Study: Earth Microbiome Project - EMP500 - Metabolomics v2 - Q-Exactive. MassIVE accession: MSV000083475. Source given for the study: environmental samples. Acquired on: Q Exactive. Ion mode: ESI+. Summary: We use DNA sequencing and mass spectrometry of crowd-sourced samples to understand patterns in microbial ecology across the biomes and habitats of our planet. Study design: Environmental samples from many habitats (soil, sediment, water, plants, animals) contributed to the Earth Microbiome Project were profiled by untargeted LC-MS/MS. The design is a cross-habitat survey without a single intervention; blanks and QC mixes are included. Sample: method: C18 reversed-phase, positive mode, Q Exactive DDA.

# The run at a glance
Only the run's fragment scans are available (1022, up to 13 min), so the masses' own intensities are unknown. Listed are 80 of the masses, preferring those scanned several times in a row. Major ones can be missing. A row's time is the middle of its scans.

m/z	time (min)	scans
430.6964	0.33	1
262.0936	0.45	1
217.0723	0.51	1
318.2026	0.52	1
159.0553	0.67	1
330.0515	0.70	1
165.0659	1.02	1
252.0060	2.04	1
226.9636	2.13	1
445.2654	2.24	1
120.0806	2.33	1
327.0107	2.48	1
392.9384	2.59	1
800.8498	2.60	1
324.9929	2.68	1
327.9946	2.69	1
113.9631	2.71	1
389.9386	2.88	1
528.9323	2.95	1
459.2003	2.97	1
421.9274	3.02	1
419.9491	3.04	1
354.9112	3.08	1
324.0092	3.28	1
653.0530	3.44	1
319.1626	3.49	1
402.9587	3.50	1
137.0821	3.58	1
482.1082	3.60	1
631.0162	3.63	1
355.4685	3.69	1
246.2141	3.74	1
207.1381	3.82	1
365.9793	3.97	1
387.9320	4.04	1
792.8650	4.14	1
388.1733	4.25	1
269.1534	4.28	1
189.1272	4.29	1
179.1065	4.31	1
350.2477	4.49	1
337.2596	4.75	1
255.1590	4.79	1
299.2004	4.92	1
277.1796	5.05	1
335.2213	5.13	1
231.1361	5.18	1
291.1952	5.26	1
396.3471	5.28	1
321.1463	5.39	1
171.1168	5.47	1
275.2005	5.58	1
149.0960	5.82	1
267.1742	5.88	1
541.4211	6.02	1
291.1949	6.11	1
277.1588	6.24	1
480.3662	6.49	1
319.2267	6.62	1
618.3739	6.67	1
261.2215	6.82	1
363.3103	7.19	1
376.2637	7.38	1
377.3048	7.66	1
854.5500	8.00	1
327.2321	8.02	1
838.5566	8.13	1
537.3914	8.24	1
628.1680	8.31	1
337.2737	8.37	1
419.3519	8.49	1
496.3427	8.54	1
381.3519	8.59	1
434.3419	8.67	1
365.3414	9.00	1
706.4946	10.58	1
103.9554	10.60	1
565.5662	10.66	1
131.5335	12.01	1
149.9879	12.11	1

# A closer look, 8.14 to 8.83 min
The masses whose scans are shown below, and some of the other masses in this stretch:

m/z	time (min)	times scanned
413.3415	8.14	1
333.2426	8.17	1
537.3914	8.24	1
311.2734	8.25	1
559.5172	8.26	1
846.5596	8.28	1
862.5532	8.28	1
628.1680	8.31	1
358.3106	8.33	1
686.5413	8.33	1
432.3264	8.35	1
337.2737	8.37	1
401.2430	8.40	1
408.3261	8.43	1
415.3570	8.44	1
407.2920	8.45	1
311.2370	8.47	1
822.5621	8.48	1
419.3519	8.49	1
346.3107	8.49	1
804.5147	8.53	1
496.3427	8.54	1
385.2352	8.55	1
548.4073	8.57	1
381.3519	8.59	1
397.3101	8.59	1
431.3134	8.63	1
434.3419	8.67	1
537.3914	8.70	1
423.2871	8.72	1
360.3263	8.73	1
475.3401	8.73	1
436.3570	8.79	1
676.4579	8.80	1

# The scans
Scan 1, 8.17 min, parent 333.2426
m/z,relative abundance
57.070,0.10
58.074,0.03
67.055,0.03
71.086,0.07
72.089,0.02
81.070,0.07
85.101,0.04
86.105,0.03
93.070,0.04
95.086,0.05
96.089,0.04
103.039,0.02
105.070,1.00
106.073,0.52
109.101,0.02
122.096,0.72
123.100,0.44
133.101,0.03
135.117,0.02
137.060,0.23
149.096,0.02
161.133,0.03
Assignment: Composition C21H33O3+; not identified further. This scan alone may not settle the call.

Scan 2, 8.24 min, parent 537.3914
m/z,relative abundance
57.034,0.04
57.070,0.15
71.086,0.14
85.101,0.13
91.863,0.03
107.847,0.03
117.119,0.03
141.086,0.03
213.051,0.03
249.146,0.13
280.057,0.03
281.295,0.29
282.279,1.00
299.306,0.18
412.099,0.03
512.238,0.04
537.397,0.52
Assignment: Small ions: 85.101 C6H13+, 71.086 C5H11+.

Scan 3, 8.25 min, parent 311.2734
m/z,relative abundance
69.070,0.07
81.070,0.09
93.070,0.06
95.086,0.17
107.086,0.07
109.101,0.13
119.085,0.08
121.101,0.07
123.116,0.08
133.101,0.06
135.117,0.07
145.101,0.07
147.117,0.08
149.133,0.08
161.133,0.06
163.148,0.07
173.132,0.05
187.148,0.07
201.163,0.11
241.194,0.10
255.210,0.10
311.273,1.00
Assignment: Ion formula probably C23H35+. Another ion of the same compound would help confirm this.
Peak formulas, by exact mass:
- 69.070: C5H9+
- 81.070: C6H9+
- 93.070: C7H9+
- 95.086: C7H11+
- 107.086: C8H11+
- 109.101: C8H13+
- 119.085: C9H11+
- 121.101: C9H13+
- 123.116: C9H15+
- 133.101: C10H13+
- 135.117: C10H15+
- 145.101: C11H13+
- 147.117: C11H15+
- 149.133: C11H17+
- 161.133: C12H17+
- 163.148: C12H19+
- 173.132: C13H17+
- 187.148: C14H19+
- 201.163: C15H21+
- 241.194: C18H25+
- 255.210: C19H27+
- 311.273: C23H35+ (precursor)

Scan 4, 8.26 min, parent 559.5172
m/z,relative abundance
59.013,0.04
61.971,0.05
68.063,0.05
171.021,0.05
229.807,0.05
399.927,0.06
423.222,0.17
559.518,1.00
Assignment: Composition C34H68N2NaO2+; not identified further. Another ion of the same compound would help confirm this.

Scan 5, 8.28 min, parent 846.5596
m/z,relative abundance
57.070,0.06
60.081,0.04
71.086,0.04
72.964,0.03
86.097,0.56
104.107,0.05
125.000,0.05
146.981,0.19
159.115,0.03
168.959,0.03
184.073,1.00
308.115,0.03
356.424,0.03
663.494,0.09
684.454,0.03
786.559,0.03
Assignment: Small ions: 86.097 C5H12N+, 57.070 C4H9+.

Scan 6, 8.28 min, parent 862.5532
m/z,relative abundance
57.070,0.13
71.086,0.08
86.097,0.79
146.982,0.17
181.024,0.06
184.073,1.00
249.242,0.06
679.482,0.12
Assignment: Small ions: 86.097 C5H12N+, 71.086 C5H11+.

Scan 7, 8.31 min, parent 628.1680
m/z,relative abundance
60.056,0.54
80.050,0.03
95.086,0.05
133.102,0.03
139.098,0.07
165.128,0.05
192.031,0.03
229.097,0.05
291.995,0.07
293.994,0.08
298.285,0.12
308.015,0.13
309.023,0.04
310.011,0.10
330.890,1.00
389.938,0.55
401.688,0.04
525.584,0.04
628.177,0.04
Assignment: Small ions: 139.098 C6H11N4+, 95.086 C7H11+.

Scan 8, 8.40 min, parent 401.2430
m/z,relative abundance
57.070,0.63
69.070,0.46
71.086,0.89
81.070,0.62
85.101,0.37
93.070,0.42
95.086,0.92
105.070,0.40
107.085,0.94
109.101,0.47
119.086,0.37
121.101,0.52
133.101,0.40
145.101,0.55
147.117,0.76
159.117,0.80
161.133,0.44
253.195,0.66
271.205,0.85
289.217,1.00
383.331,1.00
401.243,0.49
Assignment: Ion C19H39NaO5P+, likely [M+Na]+ of C19H39O5P; structure open. Another ion of the same compound would help confirm this.
Peak formulas, by exact mass:
- 57.070: C4H9+
- 69.070: C5H9+
- 71.086: C5H11+
- 81.070: C6H9+
- 85.101: C6H13+
- 93.070: C7H9+
- 95.086: C7H11+
- 105.070: C8H9+
- 107.085: C8H11+
- 109.101: C8H13+
- 119.086: C9H11+
- 121.101: C9H13+
- 133.101: C10H13+
- 145.101: C11H13+
- 147.117: C11H15+
- 159.117: C12H15+
- 161.133: C12H17+
- 289.217: C19H29O2+
- 401.243: C19H39NaO5P+ (precursor)

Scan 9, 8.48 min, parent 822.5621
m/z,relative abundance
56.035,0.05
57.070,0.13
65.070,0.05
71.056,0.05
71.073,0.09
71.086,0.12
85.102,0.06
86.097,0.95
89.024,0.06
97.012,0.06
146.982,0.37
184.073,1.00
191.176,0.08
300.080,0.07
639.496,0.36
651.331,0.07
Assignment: Small ions: 86.097 C5H12N+, 85.102 C6H13+, 71.086 C5H11+.

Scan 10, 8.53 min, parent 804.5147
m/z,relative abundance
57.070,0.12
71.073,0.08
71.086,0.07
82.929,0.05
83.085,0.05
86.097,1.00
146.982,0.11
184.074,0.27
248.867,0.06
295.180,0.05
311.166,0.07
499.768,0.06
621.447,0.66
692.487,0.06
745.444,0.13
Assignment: Small ions: 86.097 C5H12N+, 83.085 C6H11+, 71.086 C5H11+, 57.070 C4H9+.

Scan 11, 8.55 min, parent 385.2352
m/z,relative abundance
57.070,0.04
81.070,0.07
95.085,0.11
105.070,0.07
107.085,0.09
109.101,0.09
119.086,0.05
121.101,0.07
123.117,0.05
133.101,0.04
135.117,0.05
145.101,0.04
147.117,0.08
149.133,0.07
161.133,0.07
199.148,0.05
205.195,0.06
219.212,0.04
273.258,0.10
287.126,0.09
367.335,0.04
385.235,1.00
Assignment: Ion formula probably C22H34NaO4+. This scan alone may not settle the call.
Peak formulas, by exact mass:
- 57.070: C4H9+
- 81.070: C6H9+
- 95.085: C7H11+
- 105.070: C8H9+
- 107.085: C8H11+
- 109.101: C8H13+
- 119.086: C9H11+
- 121.101: C9H13+
- 123.117: C9H15+
- 133.101: C10H13+
- 135.117: C10H15+
- 145.101: C11H13+
- 147.117: C11H15+
- 149.133: C11H17+
- 161.133: C12H17+
- 199.148: C15H19+
- 205.195: C15H25+
- 273.258: C20H33+
- 287.126: C15H20NaO4+
- 385.235: C22H34NaO4+ (precursor)

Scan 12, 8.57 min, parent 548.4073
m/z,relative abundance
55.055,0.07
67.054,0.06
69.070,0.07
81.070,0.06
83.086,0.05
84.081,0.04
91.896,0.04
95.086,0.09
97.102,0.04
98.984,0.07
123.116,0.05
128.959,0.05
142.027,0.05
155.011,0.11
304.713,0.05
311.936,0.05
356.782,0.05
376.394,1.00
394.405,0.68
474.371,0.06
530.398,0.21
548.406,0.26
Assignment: Likely the lipid LPE O-24:2 (C29H58NO6P, [M+H]+). This scan alone may not settle the call.
Peak formulas, by exact mass:
- 55.055: C4H7+
- 67.054: C5H7+
- 69.070: C5H9+
- 81.070: C6H9+
- 83.086: C6H11+
- 84.081: C5H10N+
- 95.086: C7H11+
- 97.102: C7H13+
- 98.984: H4O4P+
- 123.116: C9H15+
- 142.027: C2H9NO4P+
- 155.011: C3H8O5P+
- 376.394: C26H50N+
- 394.405: C26H52NO+
- 474.371: C26H53NO4P+
- 530.398: C29H57NO5P+
- 548.406: C29H59NO6P+ (precursor)

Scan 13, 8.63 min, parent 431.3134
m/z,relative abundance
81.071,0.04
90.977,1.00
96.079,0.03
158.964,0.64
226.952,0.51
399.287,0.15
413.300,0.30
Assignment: Composition C25H44NaO4+; not identified further. Another ion of the same compound would help confirm this. Some main peaks are unassigned, so the spectrum may be mixed.

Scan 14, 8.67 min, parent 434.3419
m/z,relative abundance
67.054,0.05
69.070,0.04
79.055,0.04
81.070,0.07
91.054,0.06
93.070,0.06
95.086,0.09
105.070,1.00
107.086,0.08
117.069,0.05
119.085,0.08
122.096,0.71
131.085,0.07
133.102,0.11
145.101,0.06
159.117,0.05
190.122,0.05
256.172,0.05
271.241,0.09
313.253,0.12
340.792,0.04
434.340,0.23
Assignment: Ion C30H44NO+, likely [M+H]+ of C30H43NO; structure open.
Peak formulas, by exact mass:
- 67.054: C5H7+
- 69.070: C5H9+
- 79.055: C6H7+
- 81.070: C6H9+
- 91.054: C7H7+
- 93.070: C7H9+
- 95.086: C7H11+
- 105.070: C8H9+
- 107.086: C8H11+
- 117.069: C9H9+
- 119.085: C9H11+
- 122.096: C8H12N+
- 131.085: C10H11+
- 133.102: C10H13+
- 145.101: C11H13+
- 159.117: C12H15+
- 271.241: C20H31+
- 313.253: C22H33O+
- 434.340: C30H44NO+ (precursor)

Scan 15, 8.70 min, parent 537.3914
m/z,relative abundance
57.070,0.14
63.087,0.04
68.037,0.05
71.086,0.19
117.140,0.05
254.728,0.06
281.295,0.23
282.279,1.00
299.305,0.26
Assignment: Small ions: 71.086 C5H11+.

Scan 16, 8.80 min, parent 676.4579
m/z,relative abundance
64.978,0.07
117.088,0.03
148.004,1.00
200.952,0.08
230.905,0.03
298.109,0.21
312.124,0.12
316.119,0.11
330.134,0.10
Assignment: Ion formula probably C37H67NNaO6S+.
Peak formulas, by exact mass:
- 298.109: C12H21NNaO4S+
- 312.124: C13H23NNaO4S+

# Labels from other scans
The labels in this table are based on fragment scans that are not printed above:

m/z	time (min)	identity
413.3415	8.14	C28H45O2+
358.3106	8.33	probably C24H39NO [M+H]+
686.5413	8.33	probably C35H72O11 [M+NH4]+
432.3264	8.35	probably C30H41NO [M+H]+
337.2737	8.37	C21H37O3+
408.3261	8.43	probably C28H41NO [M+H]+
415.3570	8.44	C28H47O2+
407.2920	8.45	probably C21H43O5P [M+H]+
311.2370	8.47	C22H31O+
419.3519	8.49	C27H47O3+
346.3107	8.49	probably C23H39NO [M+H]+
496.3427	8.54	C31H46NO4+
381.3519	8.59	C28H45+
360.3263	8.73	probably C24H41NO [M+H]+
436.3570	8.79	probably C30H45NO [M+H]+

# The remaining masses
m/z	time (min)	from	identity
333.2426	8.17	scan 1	probably C21H33O3+
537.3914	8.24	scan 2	no label
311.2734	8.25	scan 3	tentatively C23H35+
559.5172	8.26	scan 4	probably C34H68N2NaO2+
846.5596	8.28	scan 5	no label
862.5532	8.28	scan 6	no label
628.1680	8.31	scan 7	no label
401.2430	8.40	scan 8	probably C19H39O5P [M+Na]+
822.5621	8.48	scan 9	no label
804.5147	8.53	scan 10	no label
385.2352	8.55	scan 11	tentatively C22H34NaO4+
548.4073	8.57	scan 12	likely LPE O-24:2, C29H58NO6P [M+H]+
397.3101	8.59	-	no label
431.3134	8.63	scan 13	probably C25H44NaO4+ (the spectrum may be mixed)
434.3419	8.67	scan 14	probably C30H43NO [M+H]+
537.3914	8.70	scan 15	no label
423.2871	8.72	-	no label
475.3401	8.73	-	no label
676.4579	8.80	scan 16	tentatively C37H67NNaO6S+